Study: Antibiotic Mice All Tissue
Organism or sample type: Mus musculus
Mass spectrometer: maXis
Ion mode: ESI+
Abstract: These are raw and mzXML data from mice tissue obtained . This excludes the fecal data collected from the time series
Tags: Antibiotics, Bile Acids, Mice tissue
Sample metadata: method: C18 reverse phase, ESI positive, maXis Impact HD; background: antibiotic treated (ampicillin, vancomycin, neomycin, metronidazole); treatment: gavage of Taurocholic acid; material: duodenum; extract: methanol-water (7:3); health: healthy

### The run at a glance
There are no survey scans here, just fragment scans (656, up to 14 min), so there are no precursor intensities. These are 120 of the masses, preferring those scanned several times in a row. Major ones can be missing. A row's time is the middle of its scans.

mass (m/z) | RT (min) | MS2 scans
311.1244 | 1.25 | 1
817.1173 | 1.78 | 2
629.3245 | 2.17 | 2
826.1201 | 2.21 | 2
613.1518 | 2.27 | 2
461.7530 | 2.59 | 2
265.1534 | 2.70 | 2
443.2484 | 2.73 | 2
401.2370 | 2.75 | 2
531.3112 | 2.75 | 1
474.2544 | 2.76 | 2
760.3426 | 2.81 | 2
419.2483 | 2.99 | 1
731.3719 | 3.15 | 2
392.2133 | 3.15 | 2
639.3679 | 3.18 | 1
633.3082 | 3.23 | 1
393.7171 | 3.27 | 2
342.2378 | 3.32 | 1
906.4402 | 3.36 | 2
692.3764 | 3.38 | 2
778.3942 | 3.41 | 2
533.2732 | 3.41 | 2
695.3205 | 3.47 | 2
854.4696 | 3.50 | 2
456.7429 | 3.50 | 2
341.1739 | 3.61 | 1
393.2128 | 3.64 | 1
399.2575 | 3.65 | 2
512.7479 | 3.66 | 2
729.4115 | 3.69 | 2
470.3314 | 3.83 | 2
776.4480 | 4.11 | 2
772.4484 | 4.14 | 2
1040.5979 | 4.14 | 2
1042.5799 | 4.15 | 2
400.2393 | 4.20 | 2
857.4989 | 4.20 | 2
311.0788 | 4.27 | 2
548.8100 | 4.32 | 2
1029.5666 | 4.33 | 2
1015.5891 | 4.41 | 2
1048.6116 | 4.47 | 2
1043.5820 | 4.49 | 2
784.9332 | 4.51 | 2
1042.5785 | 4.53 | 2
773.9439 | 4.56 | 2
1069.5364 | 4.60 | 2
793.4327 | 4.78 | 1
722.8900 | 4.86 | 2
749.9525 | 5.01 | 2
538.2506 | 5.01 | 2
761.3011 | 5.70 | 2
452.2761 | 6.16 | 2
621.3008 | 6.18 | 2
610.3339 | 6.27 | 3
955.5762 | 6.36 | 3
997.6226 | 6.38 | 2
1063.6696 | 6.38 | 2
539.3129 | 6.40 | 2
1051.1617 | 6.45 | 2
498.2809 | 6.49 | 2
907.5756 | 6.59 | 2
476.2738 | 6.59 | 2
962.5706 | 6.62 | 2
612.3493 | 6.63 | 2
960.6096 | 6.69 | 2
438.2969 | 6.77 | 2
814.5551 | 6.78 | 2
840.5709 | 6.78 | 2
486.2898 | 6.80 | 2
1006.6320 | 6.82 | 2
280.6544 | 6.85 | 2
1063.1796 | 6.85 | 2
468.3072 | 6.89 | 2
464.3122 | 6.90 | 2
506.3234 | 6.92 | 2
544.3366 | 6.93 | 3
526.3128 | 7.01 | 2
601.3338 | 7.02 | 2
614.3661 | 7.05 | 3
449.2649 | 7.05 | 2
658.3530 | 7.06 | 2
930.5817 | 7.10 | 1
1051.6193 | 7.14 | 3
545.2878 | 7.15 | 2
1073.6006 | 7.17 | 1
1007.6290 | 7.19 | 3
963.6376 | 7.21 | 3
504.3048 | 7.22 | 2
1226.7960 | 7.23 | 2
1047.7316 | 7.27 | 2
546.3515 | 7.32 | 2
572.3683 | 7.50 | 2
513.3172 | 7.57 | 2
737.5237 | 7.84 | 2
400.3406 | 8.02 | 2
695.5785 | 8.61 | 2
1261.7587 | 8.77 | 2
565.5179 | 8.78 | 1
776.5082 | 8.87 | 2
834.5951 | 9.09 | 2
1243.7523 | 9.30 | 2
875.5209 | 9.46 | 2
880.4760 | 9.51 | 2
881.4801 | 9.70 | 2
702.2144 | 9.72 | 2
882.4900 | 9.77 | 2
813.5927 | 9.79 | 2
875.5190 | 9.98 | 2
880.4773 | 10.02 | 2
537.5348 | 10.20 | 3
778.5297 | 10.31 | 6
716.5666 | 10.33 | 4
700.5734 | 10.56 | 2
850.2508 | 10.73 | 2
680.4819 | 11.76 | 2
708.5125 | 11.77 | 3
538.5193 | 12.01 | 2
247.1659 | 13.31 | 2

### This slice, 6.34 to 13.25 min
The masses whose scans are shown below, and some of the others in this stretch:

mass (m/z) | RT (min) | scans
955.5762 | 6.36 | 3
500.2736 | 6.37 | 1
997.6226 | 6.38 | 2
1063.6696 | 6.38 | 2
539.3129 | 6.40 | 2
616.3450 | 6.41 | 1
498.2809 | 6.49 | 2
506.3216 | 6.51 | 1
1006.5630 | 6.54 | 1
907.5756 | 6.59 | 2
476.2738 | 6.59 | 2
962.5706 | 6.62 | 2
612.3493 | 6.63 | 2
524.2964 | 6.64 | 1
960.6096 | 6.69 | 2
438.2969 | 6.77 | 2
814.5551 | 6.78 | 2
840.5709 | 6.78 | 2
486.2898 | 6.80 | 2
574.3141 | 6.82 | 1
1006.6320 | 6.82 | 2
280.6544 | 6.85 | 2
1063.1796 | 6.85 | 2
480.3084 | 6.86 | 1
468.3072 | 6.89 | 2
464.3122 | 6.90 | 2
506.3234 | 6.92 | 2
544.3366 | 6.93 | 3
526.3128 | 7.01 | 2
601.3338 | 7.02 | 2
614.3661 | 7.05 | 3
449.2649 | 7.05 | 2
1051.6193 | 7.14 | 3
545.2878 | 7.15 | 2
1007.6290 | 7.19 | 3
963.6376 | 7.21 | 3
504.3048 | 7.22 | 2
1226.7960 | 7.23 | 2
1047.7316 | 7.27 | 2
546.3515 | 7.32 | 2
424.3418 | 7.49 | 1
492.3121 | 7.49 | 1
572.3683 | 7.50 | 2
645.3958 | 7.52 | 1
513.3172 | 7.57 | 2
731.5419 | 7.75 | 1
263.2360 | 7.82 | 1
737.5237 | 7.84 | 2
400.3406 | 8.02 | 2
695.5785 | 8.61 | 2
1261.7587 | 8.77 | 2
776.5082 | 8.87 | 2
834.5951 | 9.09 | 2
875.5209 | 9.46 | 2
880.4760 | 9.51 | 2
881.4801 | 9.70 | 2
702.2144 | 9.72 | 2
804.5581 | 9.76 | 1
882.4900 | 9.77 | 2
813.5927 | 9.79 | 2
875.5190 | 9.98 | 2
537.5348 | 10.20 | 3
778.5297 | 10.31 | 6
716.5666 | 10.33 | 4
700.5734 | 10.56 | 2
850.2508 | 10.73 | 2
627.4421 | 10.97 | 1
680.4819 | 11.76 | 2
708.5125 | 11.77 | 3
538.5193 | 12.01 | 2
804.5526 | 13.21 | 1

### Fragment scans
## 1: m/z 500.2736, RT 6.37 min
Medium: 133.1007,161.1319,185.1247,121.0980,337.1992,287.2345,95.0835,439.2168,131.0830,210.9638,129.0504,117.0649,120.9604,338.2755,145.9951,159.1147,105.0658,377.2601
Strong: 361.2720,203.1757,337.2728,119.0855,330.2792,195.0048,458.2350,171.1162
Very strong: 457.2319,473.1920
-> Likely the lipid LPE 18:2 (C23H44NO7P, [M+Na]+).
Peak assignments:
- 457.2319 C21H39NaO7P+
- 439.2168 C21H37NaO6P+
- 337.2728 C21H37O3+
- 330.2792 C22H36NO+
- 171.1162 C13H15+
- 161.1319 C12H17+
- 133.1007 C10H13+
- 129.0504 C4H10NaO3+
- 119.0855 C9H11+

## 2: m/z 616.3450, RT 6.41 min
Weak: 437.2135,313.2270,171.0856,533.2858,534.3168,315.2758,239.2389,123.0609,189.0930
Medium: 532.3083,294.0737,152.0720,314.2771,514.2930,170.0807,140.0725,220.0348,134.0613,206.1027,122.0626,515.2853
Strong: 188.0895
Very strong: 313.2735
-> C27H55NO12P+; most likely C27H54NO12P as [M+H]+. No structure assigned. Class: Glycerophospholipids.
Ranked candidates for C27H54NO12P [M+H]+:
- CCCCCCCCCCCCCCCC(=O)OCC(O)COP(=O)(O)OCCNCC1(O)OCC(O)C(O)C1O 41%
- CCCCCCCCCCCCCCCC(=O)OC(CO)COP(=O)(O)OCCNCC1(O)OCC(O)C(O)C1O 13%
- none of these 46%
Peak assignments:
- 514.2930 C26H45NO7P+
- 437.2135 C16H38O11P+
- 313.2735 C19H37O3+
- 220.0348 C7H11NO5P+
- 206.1027 C8H16NO5+
- 188.0895 C8H14NO4+
- 170.0807 C8H12NO3+

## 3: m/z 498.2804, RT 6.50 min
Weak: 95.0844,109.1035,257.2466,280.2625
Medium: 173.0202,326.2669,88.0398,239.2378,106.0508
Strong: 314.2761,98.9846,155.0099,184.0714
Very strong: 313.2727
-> Ion formula C22H45NO9P+; adduct and structure open. Class: Glycerophospholipids.
Peak assignments:
- 326.2669 C19H36NO3+
- 313.2727 C19H37O3+
- 257.2466 C16H33O2+
- 184.0714 C5H15NO4P+
- 173.0202 C3H10O6P+
- 155.0099 C3H8O5P+
- 98.9846 H4O4P+
- 95.0844 C7H11+
- 88.0398 C3H6NO2+

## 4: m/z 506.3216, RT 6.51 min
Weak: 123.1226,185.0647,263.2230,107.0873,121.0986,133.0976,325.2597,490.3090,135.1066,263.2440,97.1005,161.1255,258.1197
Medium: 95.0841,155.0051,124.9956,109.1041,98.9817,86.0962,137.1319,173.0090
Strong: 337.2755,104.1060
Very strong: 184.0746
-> Lipid LPE 20:2 (C25H48NO7P, [M+H]+); chains and positions are not fixed.
Peak assignments:
- 337.2755 C24H35N+•
- 137.1319 C10H17+
- 104.1060 C5H14NO+
- 95.0841 C7H11+
- 86.0962 C5H12N+

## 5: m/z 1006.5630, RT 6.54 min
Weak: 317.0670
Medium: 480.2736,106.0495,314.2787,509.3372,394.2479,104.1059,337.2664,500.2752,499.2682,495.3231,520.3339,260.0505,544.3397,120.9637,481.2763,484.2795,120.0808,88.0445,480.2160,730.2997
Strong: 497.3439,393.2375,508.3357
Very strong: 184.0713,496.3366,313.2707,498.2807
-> Fragments with one fitting formula: 120.0808 C8H10N+, 106.0495 C3H8NO3+, 104.1059 C5H14NO+.

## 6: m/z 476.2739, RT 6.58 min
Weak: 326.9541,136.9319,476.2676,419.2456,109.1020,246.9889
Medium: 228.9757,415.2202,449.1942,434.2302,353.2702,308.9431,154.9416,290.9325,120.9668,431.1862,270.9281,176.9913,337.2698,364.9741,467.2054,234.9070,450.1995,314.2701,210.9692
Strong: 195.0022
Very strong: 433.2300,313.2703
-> [M+Na]+ of C21H44NO7P. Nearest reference: LPE 16:0; the fit is partial.
Peak assignments:
- 476.2676 C21H44NNaO7P+ (precursor)
- 433.2300 C19H39NaO7P+
- 415.2202 C19H37NaO6P+
- 313.2703 C19H37O3+
- 195.0022 C3H9NaO6P+
- 176.9913 C3H7NaO5P+
- 120.9668 C2H2O4P+

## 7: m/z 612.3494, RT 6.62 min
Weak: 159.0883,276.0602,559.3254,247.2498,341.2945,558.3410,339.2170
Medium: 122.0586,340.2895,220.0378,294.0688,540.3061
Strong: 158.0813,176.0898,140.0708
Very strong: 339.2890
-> Tentative composition C28H55NO11P+. A better scan would help confirm this.
Peak assignments:
- 540.3061 C28H47NO7P+
- 339.2890 C21H39O3+
- 276.0602 C10H15NO6P+
- 176.0898 C7H14NO4+
- 158.0813 C7H12NO3+
- 140.0708 C7H10NO2+
- 122.0586 C7H8NO+

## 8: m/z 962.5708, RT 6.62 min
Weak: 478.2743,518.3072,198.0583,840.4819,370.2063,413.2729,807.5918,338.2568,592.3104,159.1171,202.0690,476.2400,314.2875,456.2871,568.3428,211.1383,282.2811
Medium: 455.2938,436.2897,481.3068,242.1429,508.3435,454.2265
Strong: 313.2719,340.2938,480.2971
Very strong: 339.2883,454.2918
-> Tentative composition C45H90NO16P2+.
Peak assignments:
- 339.2883 C21H39O3+
- 313.2719 C19H37O3+

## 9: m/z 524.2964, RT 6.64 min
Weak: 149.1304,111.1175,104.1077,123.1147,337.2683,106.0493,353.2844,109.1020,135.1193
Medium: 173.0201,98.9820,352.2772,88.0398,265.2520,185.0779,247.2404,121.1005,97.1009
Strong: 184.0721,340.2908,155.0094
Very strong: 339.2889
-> Level 3: C24H46NO9P | [M+H]+ | LPS 18:1 or isomer.
Peak assignments:
- 339.2889 C21H39O3+
- 265.2520 C18H33O+
- 173.0201 C3H10O6P+
- 155.0094 C3H8O5P+
- 121.1005 C9H13+
- 106.0493 C3H8NO3+
- 88.0398 C3H6NO2+

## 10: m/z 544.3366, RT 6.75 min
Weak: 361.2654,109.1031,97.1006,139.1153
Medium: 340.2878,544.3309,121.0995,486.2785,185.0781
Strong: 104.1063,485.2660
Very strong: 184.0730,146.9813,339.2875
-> Ion formula C26H52NNaO7P+; adduct and structure open.
Peak assignments:
- 544.3309 C26H52NNaO7P+ (precursor)
- 146.9813 C2H5NaO4P+
- 104.1063 C5H14NO+

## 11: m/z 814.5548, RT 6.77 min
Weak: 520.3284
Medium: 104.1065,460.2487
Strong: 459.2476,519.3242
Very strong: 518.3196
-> Tentative composition C44H81NO10P+. A better scan would help confirm this.
Peak assignments:
- 518.3196 C26H49NO7P+
- 459.2476 C23H40O7P+
- 104.1065 C5H14NO+

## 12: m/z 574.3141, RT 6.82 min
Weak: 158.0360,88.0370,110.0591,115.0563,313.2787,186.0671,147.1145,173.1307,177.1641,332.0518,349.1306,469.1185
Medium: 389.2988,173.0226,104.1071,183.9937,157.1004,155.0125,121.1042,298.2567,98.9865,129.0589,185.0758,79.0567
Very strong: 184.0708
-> Fragments with one fitting formula: 157.1004 C12H13+, 104.1071 C5H14NO+.

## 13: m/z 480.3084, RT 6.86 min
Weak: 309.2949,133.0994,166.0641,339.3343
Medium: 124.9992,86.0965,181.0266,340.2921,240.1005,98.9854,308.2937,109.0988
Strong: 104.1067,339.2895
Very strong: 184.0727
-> Ion formula C23H47NO7P+; adduct and structure open.
Peak assignments:
- 339.2895 C21H39O3+
- 308.2937 C20H38NO+
- 184.0727 C5H15NO4P+
- 133.0994 C10H13+
- 124.9992 C2H6O4P+
- 104.1067 C5H14NO+
- 86.0965 C5H12N+

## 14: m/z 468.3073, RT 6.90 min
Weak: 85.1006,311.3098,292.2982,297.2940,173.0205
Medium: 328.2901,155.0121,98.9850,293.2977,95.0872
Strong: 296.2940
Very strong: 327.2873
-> Level 3: LPE 17:0 | C22H46NO7P | [M+H]+. Branching and the place of the chain on the backbone are not determined.
Peak assignments:
- 327.2873 C20H39O3+
- 296.2940 C19H38NO+
- 98.9850 H4O4P+

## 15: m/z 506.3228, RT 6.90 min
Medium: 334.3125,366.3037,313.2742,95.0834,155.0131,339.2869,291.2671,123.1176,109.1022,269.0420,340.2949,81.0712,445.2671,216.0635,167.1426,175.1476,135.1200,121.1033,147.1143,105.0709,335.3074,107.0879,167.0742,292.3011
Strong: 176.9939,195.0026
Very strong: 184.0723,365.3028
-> Ion formula C25H49NO7P+; adduct and structure open.
Peak assignments:
- 445.2671 C23H42O6P+
- 365.3028 C23H41O3+
- 339.2869 C21H39O3+
- 313.2742 C19H37O3+
- 291.2671 C20H35O+
- 184.0723 C5H15NO4P+
- 176.9939 C5H6O5P+
- 175.1476 C13H19+
- 167.1426 C11H19O+

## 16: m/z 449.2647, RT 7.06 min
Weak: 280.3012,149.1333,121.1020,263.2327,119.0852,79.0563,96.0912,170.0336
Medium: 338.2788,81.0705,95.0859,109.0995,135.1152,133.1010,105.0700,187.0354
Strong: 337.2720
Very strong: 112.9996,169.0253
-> C22H42O7P+; most likely C22H41O7P as [M+H]+. No structure assigned. Class: Glycerophospholipids.
Ranked candidates for C22H41O7P [M+H]+:
- CCCCCC=CCC=CCCCCCCCC(=O)OCC(O)COP(=O)(O)OC 48%
- CCCCCC=CCC=CCCCCCCCC(=O)OC(CO)COP(=O)(O)OC (in silico) 5%
- none of these 47%
Peak assignments:
- 337.2720 C21H37O3+
- 187.0354 C4H12O6P+
- 169.0253 C4H10O5P+
- 135.1152 C10H15+
- 133.1010 C10H13+
- 112.9996 CH6O4P+
- 109.0995 C8H13+
- 105.0700 C8H9+
- 95.0859 C7H11+
- 81.0705 C6H9+

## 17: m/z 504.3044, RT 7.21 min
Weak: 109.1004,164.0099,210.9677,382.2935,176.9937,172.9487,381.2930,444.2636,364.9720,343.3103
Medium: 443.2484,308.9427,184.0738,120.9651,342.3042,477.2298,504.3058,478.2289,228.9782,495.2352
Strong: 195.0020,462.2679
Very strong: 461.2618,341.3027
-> Tentative: LPE 18:0 (C23H48NO7P, [M+Na]+).
Peak assignments:
- 504.3058 C23H48NNaO7P+ (precursor)
- 461.2618 C21H43NaO7P+
- 443.2484 C21H41NaO6P+
- 381.2930 C21H42NaO4+
- 341.3027 C21H41O3+
- 195.0020 C3H9NaO6P+

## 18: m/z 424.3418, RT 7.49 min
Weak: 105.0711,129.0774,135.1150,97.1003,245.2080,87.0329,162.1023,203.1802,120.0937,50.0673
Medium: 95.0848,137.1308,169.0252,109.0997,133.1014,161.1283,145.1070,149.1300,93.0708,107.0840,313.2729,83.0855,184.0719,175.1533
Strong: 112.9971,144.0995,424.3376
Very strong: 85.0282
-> Ion formula C25H46NO4+; adduct and structure open.
Peak assignments:
- 424.3376 C25H46NO4+ (precursor)
- 313.2729 C19H37O3+
- 137.1308 C10H17+
- 135.1150 C10H15+
- 133.1014 C10H13+
- 109.0997 C8H13+
- 107.0840 C8H11+
- 95.0848 C7H11+
- 85.0282 C4H5O2+
- 83.0855 C6H11+

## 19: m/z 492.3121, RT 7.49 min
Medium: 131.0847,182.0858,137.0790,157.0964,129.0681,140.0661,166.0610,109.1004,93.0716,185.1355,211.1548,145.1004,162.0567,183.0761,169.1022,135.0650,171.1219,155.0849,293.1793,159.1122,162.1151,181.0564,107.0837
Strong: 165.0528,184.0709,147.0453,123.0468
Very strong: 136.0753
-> Fragments with one fitting formula: 155.0849 C12H11+, 145.1004 C11H13+, 131.0847 C10H11+, 109.1004 C8H13+. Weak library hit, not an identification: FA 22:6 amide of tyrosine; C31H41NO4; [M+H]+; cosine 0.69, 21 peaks.

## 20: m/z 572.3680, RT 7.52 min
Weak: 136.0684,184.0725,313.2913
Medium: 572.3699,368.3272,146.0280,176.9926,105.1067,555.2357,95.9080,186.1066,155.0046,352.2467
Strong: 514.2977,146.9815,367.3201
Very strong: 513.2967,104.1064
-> C28H56NNaO7P+; most likely C28H56NO7P as [M+Na]+. No structure assigned.
Peak assignments:
- 572.3699 C28H56NNaO7P+ (precursor)
- 513.2967 C25H47NaO7P+
- 367.3201 C23H43O3+
- 146.9815 C2H5NaO4P+
- 104.1064 C5H14NO+

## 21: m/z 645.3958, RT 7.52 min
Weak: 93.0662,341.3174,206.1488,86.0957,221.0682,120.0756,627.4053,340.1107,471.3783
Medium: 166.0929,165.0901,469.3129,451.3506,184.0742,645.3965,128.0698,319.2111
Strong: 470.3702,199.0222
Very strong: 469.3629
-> C35H58NaO9+; most likely C35H58O9 as [M+Na]+. No structure assigned.
Peak assignments:
- 645.3965 C35H58NaO9+ (precursor)
- 469.3629 C29H50NaO3+
- 451.3506 C29H48NaO2+
- 319.2111 C16H31O6+
- 199.0222 C8H7O6+
- 165.0901 C10H13O2+

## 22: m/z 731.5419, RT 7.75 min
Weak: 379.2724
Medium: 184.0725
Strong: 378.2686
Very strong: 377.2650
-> Ion formula C42H76NaO8+; adduct and structure open.

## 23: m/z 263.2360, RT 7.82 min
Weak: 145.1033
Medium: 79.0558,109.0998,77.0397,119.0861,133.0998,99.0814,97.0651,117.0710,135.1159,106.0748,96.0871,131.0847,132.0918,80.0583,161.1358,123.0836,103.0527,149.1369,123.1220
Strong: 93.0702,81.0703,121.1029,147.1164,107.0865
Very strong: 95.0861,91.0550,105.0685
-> Tentative composition C18H31O+.
Peak assignments:
- 147.1164 C11H15+
- 135.1159 C10H15+
- 133.0998 C10H13+
- 131.0847 C10H11+
- 119.0861 C9H11+
- 109.0998 C8H13+
- 105.0685 C8H9+
- 103.0527 C8H7+
- 97.0651 C6H9O+
- 95.0861 C7H11+
- 93.0702 C7H9+
- 91.0550 C7H7+
- 81.0703 C6H9+

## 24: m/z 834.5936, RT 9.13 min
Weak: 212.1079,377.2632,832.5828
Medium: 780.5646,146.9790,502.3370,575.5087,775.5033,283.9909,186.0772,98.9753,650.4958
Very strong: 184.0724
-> Tentative composition C48H85NO8P+. Class: Glycerophospholipids.
Peak assignments:
- 780.5646 C48H79NO5P+
- 184.0724 C5H15NO4P+

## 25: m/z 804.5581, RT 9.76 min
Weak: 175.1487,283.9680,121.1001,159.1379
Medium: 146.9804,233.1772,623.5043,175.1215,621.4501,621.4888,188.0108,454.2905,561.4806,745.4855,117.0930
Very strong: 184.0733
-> Likely the lipid PC 38:7 (C46H78NO8P, [M+H]+). A better scan would help confirm this.
Peak assignments:
- 184.0733 C5H15NO4P+
- 175.1487 C13H19+
- 159.1379 C9H19O2+
- 121.1001 C9H13+

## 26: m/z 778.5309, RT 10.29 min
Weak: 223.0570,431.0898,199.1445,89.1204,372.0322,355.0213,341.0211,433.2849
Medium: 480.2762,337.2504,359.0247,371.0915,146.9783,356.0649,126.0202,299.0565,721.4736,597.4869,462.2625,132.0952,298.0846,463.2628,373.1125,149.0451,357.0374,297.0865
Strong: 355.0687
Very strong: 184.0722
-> Tentative composition C44H77NO8P+.
Peak assignments:
- 721.4736 C41H70O8P+
- 462.2625 C22H41NO7P+
- 355.0687 C19H16O5P+
- 297.0865 C14H18O5P+
- 184.0722 C5H15NO4P+

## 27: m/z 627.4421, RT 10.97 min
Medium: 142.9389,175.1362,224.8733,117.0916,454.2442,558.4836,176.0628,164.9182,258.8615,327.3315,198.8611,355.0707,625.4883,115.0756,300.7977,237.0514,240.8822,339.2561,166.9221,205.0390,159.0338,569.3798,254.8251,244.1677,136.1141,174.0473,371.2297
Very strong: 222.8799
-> Fragments with one fitting formula: 117.0916 C6H13O2+, 115.0756 C6H11O2+.

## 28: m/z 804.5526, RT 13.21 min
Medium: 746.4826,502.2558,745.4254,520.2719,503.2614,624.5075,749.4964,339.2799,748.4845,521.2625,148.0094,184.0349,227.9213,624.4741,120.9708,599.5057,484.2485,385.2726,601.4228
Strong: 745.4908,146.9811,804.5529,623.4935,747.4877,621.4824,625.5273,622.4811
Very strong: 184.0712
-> Likely the lipid PC 38:7 (C46H78NO8P, [M+H]+).
Peak assignments:
- 804.5529 C46H79NO8P+ (precursor)
- 749.4964 C42H72NO8P+•
- 748.4845 C42H71NO8P+
- 747.4877 C43H72O8P+
- 746.4826 C43H71O8P+•
- 521.2625 C28H42O7P+
- 502.2558 C24H41NO8P+
- 184.0712 C5H15NO4P+
- 184.0349 C4H11NO5P+

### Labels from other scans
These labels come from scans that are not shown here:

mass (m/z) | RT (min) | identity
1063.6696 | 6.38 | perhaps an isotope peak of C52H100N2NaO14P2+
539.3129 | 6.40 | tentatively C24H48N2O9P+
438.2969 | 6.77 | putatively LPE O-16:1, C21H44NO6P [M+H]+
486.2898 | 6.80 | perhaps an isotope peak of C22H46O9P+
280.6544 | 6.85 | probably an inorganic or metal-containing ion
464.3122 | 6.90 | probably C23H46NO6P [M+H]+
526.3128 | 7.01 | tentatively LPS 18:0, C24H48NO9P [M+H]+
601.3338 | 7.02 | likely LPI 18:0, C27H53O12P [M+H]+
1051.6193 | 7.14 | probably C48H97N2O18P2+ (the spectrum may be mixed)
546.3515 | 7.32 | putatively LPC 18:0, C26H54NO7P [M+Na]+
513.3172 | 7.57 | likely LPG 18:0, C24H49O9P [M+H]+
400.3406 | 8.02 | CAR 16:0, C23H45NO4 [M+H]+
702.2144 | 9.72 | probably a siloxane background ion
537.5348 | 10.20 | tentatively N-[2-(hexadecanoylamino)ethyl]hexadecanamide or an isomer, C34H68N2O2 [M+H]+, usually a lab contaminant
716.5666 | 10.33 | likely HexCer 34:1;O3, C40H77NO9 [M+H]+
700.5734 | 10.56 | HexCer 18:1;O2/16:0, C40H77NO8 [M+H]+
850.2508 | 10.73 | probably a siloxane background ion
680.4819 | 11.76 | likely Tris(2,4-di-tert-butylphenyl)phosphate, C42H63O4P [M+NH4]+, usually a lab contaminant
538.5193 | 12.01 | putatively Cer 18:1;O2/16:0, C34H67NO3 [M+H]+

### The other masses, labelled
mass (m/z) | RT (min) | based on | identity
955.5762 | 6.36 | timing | probably [2M+H]+ of the molecule that gives 500.2736 (likely LPE 18:2)
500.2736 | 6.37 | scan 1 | likely LPE 18:2, C23H44NO7P [M+Na]+
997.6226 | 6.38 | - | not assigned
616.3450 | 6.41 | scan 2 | probably C27H54NO12P [M+H]+
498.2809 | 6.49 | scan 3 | C22H45NO9P+
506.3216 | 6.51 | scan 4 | LPE 20:2, C25H48NO7P [M+H]+
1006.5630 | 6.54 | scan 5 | not assigned
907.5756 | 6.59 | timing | probably [2M+H]+ of the molecule that gives 476.2738 (tentatively LPE 16:0 or an isomer)
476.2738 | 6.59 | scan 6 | tentatively LPE 16:0 or an isomer, C21H44NO7P [M+Na]+
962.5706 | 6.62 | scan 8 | tentatively C45H90NO16P2+
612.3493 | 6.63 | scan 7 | tentatively C28H55NO11P+
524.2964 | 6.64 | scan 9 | tentatively LPS 18:1 or an isomer, C24H46NO9P [M+H]+
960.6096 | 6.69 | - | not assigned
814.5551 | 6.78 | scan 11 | tentatively C44H81NO10P+
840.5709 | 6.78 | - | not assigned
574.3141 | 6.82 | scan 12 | not assigned
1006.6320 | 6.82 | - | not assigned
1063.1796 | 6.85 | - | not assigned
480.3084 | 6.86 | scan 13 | C23H47NO7P+
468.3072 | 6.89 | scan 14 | LPE 17:0, C22H46NO7P [M+H]+
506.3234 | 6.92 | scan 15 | C25H49NO7P+
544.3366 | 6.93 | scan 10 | C26H52NNaO7P+
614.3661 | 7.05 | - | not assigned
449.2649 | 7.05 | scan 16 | probably C22H41O7P [M+H]+
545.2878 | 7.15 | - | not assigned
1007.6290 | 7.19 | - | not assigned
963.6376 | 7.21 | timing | probably [2M+H]+ of the molecule that gives 504.3048 (tentatively LPE 18:0 or an isomer)
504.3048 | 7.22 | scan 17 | tentatively LPE 18:0 or an isomer, C23H48NO7P [M+Na]+
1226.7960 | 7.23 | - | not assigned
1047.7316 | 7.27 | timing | probably [2M+H]+ of the molecule that gives 546.3515 (putatively LPC 18:0)
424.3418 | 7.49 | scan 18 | C25H46NO4+
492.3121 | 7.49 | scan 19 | not assigned
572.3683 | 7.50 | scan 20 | probably C28H56NO7P [M+Na]+
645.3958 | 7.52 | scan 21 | probably C35H58O9 [M+Na]+
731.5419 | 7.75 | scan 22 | C42H76NaO8+
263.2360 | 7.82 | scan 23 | tentatively C18H31O+
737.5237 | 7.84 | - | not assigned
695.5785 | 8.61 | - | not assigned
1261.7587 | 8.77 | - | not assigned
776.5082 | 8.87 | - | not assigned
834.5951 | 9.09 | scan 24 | tentatively C48H85NO8P+
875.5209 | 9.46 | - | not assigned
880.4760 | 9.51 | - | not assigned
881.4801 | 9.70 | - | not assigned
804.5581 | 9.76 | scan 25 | likely PC 38:7, C46H78NO8P [M+H]+
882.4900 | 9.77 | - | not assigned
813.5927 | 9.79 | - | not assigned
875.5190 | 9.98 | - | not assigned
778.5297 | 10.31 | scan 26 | tentatively C44H77NO8P+
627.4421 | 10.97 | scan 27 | not assigned
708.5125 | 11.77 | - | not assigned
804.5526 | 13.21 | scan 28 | likely PC 38:7, C46H78NO8P [M+H]+

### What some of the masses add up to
- At 6.37 min, 2 masses probably come from one molecule, likely LPE 18:2 (C23H44NO7P): 500.2736 [M+Na]+ and 955.5762 [2M+H]+.
- At 6.59 min, 2 masses probably come from one molecule, tentatively LPE 16:0 or an isomer (C21H44NO7P): 476.2738 [M+Na]+ and 907.5756 [2M+H]+.
- At 7.22 min, 2 masses probably come from one molecule, tentatively LPE 18:0 or an isomer (C23H48NO7P): 504.3048 [M+Na]+ and 963.6376 [2M+H]+.
- At 7.32 min, 2 masses probably come from one molecule, putatively LPC 18:0 (C26H54NO7P): 546.3515 [M+Na]+ and 1047.7316 [2M+H]+.